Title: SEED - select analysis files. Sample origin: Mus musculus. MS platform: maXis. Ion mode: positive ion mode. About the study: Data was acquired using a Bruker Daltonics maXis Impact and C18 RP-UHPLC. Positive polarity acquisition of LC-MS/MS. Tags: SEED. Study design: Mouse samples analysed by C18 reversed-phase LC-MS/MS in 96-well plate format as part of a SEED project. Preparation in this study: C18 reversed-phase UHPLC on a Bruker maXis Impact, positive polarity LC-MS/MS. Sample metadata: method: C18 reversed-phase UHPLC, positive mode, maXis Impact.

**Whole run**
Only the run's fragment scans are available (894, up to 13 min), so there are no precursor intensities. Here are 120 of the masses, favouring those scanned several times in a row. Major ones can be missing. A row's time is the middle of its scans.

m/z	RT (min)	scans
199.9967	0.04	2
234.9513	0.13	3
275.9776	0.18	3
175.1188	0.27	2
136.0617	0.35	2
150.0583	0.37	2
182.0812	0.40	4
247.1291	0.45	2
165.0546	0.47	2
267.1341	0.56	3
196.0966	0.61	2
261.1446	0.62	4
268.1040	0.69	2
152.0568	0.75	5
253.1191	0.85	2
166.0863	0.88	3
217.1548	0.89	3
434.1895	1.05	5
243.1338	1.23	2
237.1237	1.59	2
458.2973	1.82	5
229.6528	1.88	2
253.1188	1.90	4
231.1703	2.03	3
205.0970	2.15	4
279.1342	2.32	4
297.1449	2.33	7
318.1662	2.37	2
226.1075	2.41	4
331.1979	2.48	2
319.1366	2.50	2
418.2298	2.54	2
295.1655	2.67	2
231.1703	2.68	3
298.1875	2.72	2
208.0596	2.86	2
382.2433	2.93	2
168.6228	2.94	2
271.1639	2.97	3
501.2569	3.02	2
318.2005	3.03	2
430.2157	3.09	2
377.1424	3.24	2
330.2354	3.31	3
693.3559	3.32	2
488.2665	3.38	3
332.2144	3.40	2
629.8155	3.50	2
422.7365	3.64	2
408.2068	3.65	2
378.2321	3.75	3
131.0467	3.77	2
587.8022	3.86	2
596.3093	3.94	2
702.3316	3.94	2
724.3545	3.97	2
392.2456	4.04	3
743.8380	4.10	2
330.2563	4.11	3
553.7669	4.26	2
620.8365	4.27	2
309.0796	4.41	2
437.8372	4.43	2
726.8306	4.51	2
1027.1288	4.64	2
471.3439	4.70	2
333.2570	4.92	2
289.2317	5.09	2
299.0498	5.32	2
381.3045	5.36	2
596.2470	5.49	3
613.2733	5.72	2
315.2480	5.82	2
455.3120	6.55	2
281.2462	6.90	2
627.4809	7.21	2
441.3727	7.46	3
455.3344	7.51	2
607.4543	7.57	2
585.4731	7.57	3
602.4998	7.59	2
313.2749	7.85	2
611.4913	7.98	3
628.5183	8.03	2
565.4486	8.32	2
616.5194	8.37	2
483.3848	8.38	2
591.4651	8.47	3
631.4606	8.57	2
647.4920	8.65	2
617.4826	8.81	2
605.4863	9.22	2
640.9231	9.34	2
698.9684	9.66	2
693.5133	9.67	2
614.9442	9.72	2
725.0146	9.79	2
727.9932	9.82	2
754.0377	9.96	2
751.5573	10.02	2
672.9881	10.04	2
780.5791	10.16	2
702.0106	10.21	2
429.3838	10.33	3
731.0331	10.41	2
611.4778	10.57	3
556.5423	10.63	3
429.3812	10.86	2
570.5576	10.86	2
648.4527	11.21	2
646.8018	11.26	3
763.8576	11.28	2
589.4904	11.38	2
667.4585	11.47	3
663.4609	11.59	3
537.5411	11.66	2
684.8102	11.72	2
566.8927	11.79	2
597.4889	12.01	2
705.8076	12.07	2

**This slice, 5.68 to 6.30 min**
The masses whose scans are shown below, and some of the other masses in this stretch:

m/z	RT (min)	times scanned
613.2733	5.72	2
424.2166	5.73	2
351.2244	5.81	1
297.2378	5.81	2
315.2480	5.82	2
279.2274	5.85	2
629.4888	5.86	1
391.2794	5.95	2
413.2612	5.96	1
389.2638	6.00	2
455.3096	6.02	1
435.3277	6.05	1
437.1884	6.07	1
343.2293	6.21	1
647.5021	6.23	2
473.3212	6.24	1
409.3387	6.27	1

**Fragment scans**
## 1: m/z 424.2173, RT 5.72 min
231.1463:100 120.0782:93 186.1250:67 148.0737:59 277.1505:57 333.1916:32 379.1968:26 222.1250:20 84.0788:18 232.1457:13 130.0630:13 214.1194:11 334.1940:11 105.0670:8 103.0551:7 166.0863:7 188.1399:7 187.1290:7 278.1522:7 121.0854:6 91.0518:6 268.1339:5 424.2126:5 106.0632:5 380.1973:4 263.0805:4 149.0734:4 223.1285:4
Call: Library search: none. Candidate ion formulas, none certain: C18H34NO10+, score 0.37. Losses from the precursor: CH3NO to 379.1968. Small ions: 121.0854 C5H13O3+, 103.0551 C8H7+.

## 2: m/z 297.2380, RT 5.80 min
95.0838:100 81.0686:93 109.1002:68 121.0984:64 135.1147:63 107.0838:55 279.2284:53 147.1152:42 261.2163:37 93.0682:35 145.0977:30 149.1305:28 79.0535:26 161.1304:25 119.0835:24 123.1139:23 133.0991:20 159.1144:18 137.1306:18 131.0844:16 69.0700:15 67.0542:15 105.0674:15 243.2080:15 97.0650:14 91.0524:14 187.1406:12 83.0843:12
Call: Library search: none. Formula: undetermined. Losses from the precursor: H2O to 279.2284, 2 H2O to 261.2163. Small ions: 83.0843 C6H11+, 69.0700 C5H9+, 67.0542 C5H7+.

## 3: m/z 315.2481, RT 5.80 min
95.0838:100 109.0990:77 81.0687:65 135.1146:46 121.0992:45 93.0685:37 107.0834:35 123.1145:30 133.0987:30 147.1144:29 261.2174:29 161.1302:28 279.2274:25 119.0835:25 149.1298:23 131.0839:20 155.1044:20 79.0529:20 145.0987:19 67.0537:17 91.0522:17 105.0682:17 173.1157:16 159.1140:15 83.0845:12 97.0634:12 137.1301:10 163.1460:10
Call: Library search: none. Formula: undetermined. Losses from the precursor: 2 H2O to 279.2274, 3 H2O to 261.2174. Small ions: 83.0845 C6H11+, 67.0537 C5H7+.

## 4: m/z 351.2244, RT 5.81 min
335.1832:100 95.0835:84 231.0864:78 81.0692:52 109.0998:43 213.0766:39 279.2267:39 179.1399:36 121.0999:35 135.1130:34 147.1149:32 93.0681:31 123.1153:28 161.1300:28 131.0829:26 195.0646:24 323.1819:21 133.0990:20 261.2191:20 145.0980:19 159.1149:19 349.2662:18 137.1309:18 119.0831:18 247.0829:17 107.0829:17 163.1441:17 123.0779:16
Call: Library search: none. Formula: undetermined.

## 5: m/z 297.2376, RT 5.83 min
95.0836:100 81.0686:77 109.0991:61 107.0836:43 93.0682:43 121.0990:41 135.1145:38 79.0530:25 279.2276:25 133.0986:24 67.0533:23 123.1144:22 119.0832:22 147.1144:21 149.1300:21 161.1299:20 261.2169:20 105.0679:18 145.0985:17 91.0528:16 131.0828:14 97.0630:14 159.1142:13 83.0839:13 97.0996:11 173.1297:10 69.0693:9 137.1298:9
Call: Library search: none. Formula: undetermined. Losses from the precursor: H2O to 279.2276, 2 H2O to 261.2169. Small ions: 97.0996 C7H13+, 83.0839 C6H11+, 69.0693 C5H9+.

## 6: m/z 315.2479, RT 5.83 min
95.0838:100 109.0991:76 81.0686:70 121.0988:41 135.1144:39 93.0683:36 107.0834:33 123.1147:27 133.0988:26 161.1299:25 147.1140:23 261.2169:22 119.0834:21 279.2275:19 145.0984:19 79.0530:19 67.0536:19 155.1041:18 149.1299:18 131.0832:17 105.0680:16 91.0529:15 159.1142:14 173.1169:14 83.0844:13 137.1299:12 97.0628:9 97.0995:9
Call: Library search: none. Formula: undetermined. Losses from the precursor: 2 H2O to 279.2275, 3 H2O to 261.2169. Small ions: 97.0995 C7H13+, 83.0844 C6H11+.

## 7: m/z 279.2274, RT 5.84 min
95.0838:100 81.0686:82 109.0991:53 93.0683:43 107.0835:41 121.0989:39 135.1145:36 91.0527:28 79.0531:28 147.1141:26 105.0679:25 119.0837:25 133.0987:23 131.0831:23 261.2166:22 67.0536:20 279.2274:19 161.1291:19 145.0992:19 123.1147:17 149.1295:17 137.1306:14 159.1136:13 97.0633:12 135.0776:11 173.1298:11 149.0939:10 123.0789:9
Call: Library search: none. Formula: undetermined. Losses from the precursor: H2O to 261.2166.

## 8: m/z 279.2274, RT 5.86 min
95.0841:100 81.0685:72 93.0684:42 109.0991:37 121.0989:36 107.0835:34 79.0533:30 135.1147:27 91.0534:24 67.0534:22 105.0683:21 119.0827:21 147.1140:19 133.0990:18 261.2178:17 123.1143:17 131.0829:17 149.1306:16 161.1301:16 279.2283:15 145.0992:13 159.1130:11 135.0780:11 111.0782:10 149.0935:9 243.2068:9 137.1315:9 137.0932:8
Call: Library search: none. Candidate ion formulas, none certain: C13H31N2O4+, score 0.20. Losses from the precursor: H2O to 261.2178.

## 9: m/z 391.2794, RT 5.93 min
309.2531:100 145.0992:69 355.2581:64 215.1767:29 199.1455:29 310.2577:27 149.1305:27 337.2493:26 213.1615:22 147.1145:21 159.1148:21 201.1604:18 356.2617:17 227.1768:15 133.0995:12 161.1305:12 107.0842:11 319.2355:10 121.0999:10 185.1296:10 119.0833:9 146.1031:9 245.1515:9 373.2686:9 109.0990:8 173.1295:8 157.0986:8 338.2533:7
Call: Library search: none. Formula: undetermined. Losses from the precursor: 2 H2O to 355.2581, 3 H2O to 337.2493.

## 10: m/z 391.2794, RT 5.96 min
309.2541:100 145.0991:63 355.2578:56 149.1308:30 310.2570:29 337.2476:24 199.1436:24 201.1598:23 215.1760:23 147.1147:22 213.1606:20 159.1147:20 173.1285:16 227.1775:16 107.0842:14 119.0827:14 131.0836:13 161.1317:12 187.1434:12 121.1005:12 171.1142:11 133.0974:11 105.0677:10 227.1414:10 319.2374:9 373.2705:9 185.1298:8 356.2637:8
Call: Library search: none. Formula: undetermined. Losses from the precursor: 2 H2O to 355.2578, 3 H2O to 337.2476. Small ions: 121.1005 C9H13+.

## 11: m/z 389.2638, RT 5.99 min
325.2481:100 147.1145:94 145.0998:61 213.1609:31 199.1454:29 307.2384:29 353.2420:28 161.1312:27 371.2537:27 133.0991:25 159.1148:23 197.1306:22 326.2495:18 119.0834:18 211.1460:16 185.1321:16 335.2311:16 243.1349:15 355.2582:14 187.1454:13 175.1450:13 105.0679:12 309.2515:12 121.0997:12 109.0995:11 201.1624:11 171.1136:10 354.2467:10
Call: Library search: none. Formula: undetermined. Losses from the precursor: H2O to 371.2537, 2 H2O to 353.2420, 3 H2O to 335.2311, CH2O2 + H2O to 325.2481.

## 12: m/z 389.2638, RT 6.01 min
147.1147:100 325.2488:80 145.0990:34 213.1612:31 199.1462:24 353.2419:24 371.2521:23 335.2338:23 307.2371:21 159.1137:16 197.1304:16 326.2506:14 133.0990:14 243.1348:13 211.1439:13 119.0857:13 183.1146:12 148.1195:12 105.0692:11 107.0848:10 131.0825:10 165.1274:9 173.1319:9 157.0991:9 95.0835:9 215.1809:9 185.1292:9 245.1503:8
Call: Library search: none. Formula: undetermined. Losses from the precursor: H2O to 371.2521, 2 H2O to 353.2419, CH2O2 + H2O to 325.2488. Small ions: 173.1319 C13H17+, 119.0857 C9H11+, 105.0692 C8H9+.

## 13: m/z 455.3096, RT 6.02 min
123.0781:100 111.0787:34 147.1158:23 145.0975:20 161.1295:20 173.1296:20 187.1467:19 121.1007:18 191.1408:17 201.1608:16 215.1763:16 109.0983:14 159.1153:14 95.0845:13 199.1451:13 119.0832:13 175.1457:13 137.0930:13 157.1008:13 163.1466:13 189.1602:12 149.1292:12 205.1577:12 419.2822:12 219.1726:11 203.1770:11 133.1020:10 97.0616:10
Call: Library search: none. Formula: undetermined. Small ions: 157.1008 C12H13+, 133.1020 C10H13+, 121.1007 C9H13+.

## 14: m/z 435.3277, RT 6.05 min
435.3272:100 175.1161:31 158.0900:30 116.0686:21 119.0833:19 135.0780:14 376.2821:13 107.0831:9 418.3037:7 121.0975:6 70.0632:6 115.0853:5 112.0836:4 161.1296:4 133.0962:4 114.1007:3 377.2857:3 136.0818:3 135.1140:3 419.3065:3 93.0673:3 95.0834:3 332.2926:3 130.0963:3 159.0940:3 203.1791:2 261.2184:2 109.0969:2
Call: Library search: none. Formula: undetermined. Small ions: 133.0962 C5H13N2O2+, 130.0963 C5H12N3O+, 115.0853 C5H11N2O+.

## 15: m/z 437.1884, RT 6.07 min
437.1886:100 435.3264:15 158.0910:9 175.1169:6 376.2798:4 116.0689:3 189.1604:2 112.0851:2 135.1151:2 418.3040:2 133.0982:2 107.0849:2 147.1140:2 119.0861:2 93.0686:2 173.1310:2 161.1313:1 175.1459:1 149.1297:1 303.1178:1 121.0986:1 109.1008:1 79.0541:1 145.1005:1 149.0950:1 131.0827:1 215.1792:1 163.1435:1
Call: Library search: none. Formula: undetermined. Small ions: 145.1005 C11H13+, 119.0861 C9H11+, 116.0689 C5H10NO2+, 109.1008 C8H13+, 79.0541 C6H7+.

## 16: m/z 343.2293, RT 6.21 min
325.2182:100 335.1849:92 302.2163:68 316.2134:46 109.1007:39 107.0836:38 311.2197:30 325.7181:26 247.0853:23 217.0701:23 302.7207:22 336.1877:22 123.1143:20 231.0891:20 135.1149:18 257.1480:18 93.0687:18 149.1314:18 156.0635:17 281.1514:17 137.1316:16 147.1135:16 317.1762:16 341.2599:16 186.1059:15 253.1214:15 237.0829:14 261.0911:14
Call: Tentative composition C22H31O3+. The call may need more than this one scan. Some main peaks are unassigned, so the spectrum may be mixed.

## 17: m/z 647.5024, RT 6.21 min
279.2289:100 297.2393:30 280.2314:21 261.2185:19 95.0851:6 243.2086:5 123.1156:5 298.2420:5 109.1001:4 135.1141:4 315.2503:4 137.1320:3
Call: Tentative composition C36H71O9+.
Peaks:
- m/z 95.0851 C7H11+
- m/z 109.1001 C8H13+
- m/z 123.1156 C9H15+
- m/z 243.2086 C18H27+
- m/z 261.2185 C18H29O+
- m/z 279.2289 C18H31O2+
- m/z 297.2393 C18H33O3+

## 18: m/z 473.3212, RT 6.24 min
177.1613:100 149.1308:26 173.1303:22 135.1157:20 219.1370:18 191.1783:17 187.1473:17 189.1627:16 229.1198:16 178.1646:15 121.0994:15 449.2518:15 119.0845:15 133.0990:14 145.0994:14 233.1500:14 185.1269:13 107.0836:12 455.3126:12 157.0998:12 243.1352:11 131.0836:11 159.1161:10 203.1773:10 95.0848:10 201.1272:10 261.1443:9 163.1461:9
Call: Likely formula C29H44O5 ([M+H]+, ion C29H45O5+). Some main peaks are unassigned, so the spectrum may be mixed.

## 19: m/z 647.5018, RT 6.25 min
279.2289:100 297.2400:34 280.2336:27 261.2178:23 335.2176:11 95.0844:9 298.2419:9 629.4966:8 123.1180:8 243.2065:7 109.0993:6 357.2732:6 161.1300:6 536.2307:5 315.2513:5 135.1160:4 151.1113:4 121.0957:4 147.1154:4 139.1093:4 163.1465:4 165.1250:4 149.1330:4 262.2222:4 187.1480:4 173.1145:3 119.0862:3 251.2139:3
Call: Tentative composition C36H71O9+.
Peaks:
- m/z 95.0844 C7H11+
- m/z 135.1160 C10H15+
- m/z 147.1154 C11H15+
- m/z 151.1113 C10H15O+
- m/z 279.2289 C18H31O2+
- m/z 297.2400 C18H33O3+
- m/z 315.2513 C18H35O4+
- m/z 629.4966 C36H69O8+ (loss of H2O)

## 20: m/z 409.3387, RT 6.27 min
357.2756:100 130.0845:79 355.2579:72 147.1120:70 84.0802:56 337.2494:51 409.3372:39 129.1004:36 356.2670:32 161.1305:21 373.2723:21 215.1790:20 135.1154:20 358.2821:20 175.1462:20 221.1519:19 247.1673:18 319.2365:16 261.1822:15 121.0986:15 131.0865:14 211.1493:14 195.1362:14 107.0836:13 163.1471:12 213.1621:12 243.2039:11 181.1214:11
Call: Tentative composition C24H45N2O3+. This scan alone may not settle the call.

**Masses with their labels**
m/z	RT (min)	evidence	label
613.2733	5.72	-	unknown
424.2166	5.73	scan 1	unknown
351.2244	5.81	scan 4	unknown
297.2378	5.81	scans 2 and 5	unknown
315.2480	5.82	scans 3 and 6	unknown
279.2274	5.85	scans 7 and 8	unknown
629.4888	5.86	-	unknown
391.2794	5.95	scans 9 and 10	unknown
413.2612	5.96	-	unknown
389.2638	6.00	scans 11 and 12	unknown
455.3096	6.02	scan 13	unknown
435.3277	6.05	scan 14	unknown
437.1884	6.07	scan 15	unknown
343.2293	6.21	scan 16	tentatively C22H31O3+ (the spectrum may be mixed)
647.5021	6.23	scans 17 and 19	tentatively C36H71O9+
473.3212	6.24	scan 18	probably C29H44O5 [M+H]+ (the spectrum may be mixed)
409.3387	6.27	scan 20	tentatively C24H45N2O3+